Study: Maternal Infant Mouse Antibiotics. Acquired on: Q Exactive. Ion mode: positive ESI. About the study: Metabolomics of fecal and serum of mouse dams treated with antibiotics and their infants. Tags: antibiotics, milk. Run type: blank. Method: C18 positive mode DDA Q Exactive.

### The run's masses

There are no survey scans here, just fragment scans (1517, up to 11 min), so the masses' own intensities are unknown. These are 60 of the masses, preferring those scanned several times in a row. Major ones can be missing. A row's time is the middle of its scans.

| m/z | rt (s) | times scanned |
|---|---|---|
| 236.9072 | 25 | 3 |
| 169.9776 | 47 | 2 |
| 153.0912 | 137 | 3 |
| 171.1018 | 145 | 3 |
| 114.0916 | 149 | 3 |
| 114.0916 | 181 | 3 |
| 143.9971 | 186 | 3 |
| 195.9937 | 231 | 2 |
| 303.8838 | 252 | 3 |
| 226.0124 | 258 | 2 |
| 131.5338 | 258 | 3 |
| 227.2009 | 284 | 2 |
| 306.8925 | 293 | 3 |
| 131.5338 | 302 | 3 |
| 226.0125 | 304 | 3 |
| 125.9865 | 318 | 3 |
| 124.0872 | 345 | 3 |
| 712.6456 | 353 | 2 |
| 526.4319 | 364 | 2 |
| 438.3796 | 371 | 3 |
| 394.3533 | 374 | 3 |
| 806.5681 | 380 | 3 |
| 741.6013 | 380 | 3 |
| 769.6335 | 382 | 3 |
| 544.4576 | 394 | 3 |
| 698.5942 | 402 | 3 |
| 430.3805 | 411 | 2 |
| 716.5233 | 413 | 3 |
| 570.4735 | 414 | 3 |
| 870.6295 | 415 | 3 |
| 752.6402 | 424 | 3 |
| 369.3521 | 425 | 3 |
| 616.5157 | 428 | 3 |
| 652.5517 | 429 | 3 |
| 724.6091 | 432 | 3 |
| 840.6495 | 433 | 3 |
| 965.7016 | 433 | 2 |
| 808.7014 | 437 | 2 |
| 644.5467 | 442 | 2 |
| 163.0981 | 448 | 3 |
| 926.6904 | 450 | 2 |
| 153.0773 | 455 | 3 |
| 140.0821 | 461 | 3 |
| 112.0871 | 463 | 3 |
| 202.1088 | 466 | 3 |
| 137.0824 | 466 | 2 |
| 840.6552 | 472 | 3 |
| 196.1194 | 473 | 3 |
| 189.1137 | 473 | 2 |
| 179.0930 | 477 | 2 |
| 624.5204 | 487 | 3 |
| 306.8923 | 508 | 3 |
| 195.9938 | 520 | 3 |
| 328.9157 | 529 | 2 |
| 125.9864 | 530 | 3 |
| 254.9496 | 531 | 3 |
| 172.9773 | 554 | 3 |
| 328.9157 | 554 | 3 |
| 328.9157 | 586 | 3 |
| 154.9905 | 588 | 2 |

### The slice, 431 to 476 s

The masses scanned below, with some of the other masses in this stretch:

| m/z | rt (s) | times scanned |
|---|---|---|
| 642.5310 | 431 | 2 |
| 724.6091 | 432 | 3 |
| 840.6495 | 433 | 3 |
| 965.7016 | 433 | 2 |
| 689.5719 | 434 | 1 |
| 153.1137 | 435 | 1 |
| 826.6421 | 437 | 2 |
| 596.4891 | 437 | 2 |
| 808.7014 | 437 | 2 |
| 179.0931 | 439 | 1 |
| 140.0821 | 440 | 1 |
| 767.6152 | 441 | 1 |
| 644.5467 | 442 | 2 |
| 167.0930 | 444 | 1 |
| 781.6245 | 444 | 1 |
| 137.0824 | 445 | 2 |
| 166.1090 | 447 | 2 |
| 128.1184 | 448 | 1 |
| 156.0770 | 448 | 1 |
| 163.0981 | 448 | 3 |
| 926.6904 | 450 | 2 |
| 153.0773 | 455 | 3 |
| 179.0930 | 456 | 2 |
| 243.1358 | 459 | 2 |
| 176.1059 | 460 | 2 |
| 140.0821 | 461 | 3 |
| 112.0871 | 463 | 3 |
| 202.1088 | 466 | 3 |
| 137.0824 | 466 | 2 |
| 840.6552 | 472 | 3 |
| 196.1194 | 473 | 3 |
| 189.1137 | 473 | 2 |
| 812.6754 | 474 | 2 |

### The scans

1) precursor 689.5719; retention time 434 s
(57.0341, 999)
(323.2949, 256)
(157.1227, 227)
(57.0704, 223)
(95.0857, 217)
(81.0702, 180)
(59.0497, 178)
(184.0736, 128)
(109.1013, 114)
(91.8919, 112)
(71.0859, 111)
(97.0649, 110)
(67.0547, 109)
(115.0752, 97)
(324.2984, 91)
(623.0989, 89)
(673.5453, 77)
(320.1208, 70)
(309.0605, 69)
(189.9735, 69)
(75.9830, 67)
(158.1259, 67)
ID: Ion formula probably C43H77O6+. This ion alone may not settle the call.
Annotated peaks:
  323.2949 C21H39O2+
  157.1227 C9H17O2+
  115.0752 C6H11O2+
  109.1013 C8H13+
  97.0649 C6H9O+
  95.0857 C7H11+
  81.0702 C6H9+
  71.0859 C5H11+
  67.0547 C5H7+
  59.0497 C3H7O+
  57.0704 C4H9+
  57.0341 C3H5O+

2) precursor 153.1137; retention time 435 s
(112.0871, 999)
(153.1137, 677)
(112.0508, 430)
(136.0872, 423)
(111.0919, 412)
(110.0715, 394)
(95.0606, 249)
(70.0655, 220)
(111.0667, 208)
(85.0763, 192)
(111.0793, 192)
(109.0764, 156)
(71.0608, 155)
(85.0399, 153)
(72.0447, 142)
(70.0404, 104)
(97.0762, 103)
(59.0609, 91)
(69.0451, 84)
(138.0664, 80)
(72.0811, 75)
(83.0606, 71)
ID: The ion is C7H13N4+.
Annotated peaks:
  153.1137 precursor
  136.0872 C7H10N3+ loss of NH3
  112.0871 C5H10N3+ loss of C2H3N
  111.0919 C6H11N2+ loss of CH2N2
  111.0667 C4H7N4+ loss of C3H6
  110.0715 C5H8N3+ loss of C2H5N
  109.0764 C6H9N2+ loss of CH4N2
  97.0762 C5H9N2+ loss of C2H4N2
  95.0606 C5H7N2+ loss of C2H6N2
  85.0763 C4H9N2+ loss of C3H4N2
  83.0606 C4H7N2+ loss of C3H6N2
  72.0811 C4H10N+ loss of C3H3N3
  71.0608 C3H7N2+ loss of C4H6N2
  70.0655 C4H8N+ loss of C3H5N3
  69.0451 C3H5N2+ loss of C4H8N2
  59.0609 C2H7N2+ loss of C5H6N2

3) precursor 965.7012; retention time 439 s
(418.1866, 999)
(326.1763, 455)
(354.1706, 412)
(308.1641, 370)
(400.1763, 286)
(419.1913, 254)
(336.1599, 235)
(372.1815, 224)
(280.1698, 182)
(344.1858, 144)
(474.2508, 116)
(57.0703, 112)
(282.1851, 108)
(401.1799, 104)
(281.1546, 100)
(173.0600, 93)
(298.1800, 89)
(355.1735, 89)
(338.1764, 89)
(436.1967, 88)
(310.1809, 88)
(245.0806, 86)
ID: Low-mass fragments fit 57.0703 C4H9+.

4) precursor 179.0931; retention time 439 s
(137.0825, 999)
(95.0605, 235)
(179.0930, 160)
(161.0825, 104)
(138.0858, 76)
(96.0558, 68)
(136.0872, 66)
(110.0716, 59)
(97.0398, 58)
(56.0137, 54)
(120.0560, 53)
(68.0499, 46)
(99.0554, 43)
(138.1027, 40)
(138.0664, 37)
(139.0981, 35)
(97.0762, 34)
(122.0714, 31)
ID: The ion is C8H11N4O+.
Annotated peaks:
  179.0930 precursor
  161.0825 C8H9N4+ loss of H2O
  137.0825 C6H9N4+ loss of C2H2O
  136.0872 C7H10N3+ loss of HNCO
  120.0560 C6H6N3+ loss of C2H5NO
  110.0716 C5H8N3+ loss of C3H3NO
  99.0554 C4H7N2O+ loss of C4H4N2
  97.0398 C4H5N2O+ loss of C4H6N2
  96.0558 C4H6N3+ loss of C4H5NO
  95.0605 C5H7N2+ loss of C3H4N2O
  68.0499 C4H6N+
  56.0137 C2H2NO+

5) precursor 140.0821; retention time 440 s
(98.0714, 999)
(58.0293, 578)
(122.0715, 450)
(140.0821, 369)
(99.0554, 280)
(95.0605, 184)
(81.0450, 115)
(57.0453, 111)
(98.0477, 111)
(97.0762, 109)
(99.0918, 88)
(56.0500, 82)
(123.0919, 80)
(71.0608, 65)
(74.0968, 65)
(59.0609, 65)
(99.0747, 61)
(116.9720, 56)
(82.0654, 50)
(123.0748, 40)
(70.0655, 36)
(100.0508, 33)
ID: The ion is C6H10N3O+.
Annotated peaks:
  140.0821 precursor
  122.0715 C6H8N3+ loss of H2O
  99.0554 C4H7N2O+ loss of C2H3N
  98.0714 C4H8N3+ loss of C2H2O
  97.0762 C5H9N2+ loss of HNCO
  95.0605 C5H7N2+ loss of CH3NO
  82.0654 C5H8N+ loss of CH2N2O
  81.0450 C4H5N2+ loss of C2H5NO
  71.0608 C3H7N2+ loss of C3H3NO
  59.0609 C2H7N2+ loss of C4H3NO
  58.0293 C2H4NO+ loss of C4H6N2
  57.0453 C2H5N2+ loss of C4H5NO
  56.0500 C3H6N+ loss of C3H4N2O

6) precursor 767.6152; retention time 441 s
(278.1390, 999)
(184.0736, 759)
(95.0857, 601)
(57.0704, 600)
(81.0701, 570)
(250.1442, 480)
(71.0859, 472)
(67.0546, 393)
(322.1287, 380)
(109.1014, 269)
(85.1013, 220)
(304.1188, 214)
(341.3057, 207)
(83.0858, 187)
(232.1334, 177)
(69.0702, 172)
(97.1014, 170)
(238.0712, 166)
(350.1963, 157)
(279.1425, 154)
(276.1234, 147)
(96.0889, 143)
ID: Low-mass fragments fit 109.1014 C8H13+, 97.1014 C7H13+, 95.0857 C7H11+, 85.1013 C6H13+, 83.0858 C6H11+, 81.0701 C6H9+, 71.0859 C5H11+, 69.0702 C5H9+, 67.0546 C5H7+, 57.0704 C4H9+.

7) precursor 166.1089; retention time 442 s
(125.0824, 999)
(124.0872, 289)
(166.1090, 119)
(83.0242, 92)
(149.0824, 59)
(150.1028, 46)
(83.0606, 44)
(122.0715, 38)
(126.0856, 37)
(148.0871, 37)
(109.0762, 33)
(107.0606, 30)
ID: The ion is C7H12N5+.
Annotated peaks:
  166.1090 precursor
  149.0824 C7H9N4+ loss of NH3
  125.0824 C5H9N4+ loss of C2H3N
  124.0872 C6H10N3+ loss of CH2N2
  83.0606 C4H7N2+ loss of C3H5N3

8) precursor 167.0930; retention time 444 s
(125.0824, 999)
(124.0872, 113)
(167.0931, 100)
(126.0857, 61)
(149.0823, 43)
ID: The ion is C7H11N4O+. Likely class: Organonitrogen compounds.
Annotated peaks:
  167.0931 precursor
  149.0823 C7H9N4+ loss of H2O
  125.0824 C5H9N4+ loss of C2H2O
  124.0872 C6H10N3+ loss of HNCO

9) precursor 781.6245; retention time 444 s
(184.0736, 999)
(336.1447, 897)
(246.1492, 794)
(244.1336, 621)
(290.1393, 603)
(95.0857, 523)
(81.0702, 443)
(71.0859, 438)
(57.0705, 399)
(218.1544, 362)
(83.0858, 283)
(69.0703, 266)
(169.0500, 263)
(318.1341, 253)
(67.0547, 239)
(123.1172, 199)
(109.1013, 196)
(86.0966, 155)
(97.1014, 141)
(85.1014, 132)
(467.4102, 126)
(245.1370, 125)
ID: Low-mass fragments fit 123.1172 C9H15+, 109.1013 C8H13+, 97.1014 C7H13+, 95.0857 C7H11+, 86.0966 C5H12N+, 85.1014 C6H13+, 83.0858 C6H11+, 81.0702 C6H9+, 71.0859 C5H11+, 69.0703 C5H9+, 67.0547 C5H7+, 57.0705 C4H9+.

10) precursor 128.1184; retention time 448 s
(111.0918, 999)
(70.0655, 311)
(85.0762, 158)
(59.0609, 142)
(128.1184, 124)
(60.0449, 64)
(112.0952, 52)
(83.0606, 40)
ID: The ion is C6H14N3+.
Annotated peaks:
  128.1184 precursor
  111.0918 C6H11N2+ loss of NH3
  85.0762 C4H9N2+ loss of C2H5N
  70.0655 C4H8N+ loss of C2H6N2
  59.0609 C2H7N2+ loss of C4H7N
Structure candidates for C6H13N3 [M+H]+, most likely first:
  2-(2-methyl-4,5-dihydroimidazol-1-yl)ethanamine, CC1=NCCN1CCN: 0.10
  something else: 0.90

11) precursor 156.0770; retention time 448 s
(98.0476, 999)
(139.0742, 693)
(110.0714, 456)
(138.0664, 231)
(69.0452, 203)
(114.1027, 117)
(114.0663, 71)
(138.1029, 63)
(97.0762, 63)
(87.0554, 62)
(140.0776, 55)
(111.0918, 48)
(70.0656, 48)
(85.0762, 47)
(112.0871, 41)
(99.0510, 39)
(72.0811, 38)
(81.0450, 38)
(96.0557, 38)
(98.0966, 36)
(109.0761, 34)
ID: Likely formula C6H9N3O2 ([M+H]+, ion C6H10N3O2+).
Annotated peaks:
  139.0742 C6H9N3O+•
  138.0664 C6H8N3O+ loss of H2O
  114.0663 C4H8N3O+ loss of C2H2O
  112.0871 C5H10N3+ loss of CO2
  110.0714 C5H8N3+ loss of CH2O2
  97.0762 C5H9N2+ loss of CHNO2
  87.0554 C3H7N2O+ loss of C3H3NO
  85.0762 C4H9N2+ loss of C2HNO2
  70.0656 C4H8N+ loss of C2H2N2O2
  69.0452 C3H5N2+ loss of C3H5NO2

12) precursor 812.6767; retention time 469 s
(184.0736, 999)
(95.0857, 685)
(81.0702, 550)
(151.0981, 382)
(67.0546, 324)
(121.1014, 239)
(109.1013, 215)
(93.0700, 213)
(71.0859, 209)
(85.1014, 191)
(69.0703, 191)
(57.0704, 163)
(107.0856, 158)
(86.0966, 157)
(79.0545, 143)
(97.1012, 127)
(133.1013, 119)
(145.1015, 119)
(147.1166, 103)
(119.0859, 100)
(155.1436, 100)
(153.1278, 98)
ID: Low-mass fragments fit 155.1436 C10H19O+, 153.1278 C10H17O+, 151.0981 C7H11N4+, 147.1166 C11H15+, 145.1015 C11H13+, 133.1013 C10H13+, 121.1014 C9H13+, 119.0859 C9H11+, 109.1013 C8H13+, 107.0856 C8H11+, 97.1012 C7H13+, 95.0857 C7H11+, 93.0700 C7H9+, 86.0966 C5H12N+, 85.1014 C6H13+, 81.0702 C6H9+, 79.0545 C6H7+, 71.0859 C5H11+, 69.0703 C5H9+, 67.0546 C5H7+, 57.0704 C4H9+.

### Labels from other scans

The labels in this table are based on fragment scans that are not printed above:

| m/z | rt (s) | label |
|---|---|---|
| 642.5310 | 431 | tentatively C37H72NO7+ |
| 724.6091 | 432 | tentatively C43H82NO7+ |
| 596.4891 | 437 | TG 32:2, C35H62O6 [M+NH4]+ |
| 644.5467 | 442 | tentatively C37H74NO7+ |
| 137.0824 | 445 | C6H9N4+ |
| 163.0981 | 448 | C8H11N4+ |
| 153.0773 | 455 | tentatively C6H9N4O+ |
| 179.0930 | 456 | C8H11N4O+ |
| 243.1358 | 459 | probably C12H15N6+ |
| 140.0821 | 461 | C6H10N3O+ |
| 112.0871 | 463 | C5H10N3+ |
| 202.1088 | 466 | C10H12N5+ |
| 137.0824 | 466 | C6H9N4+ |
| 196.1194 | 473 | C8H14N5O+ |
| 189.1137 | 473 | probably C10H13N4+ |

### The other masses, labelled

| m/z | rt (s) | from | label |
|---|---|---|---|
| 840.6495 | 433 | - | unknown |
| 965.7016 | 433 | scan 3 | unknown |
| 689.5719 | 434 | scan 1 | tentatively C43H77O6+ |
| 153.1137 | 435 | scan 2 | C7H13N4+ |
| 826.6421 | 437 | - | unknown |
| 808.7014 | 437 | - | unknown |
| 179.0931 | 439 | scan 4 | C8H11N4O+ |
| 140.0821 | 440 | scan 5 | C6H10N3O+ |
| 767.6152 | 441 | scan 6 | unknown |
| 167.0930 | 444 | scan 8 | C7H11N4O+ |
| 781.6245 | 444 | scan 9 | unknown |
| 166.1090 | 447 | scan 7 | C7H12N5+ |
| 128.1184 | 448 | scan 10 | C6H14N3+ |
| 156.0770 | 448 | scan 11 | probably C6H9N3O2 [M+H]+ |
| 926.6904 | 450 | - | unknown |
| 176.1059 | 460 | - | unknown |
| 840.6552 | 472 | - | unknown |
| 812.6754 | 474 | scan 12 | unknown |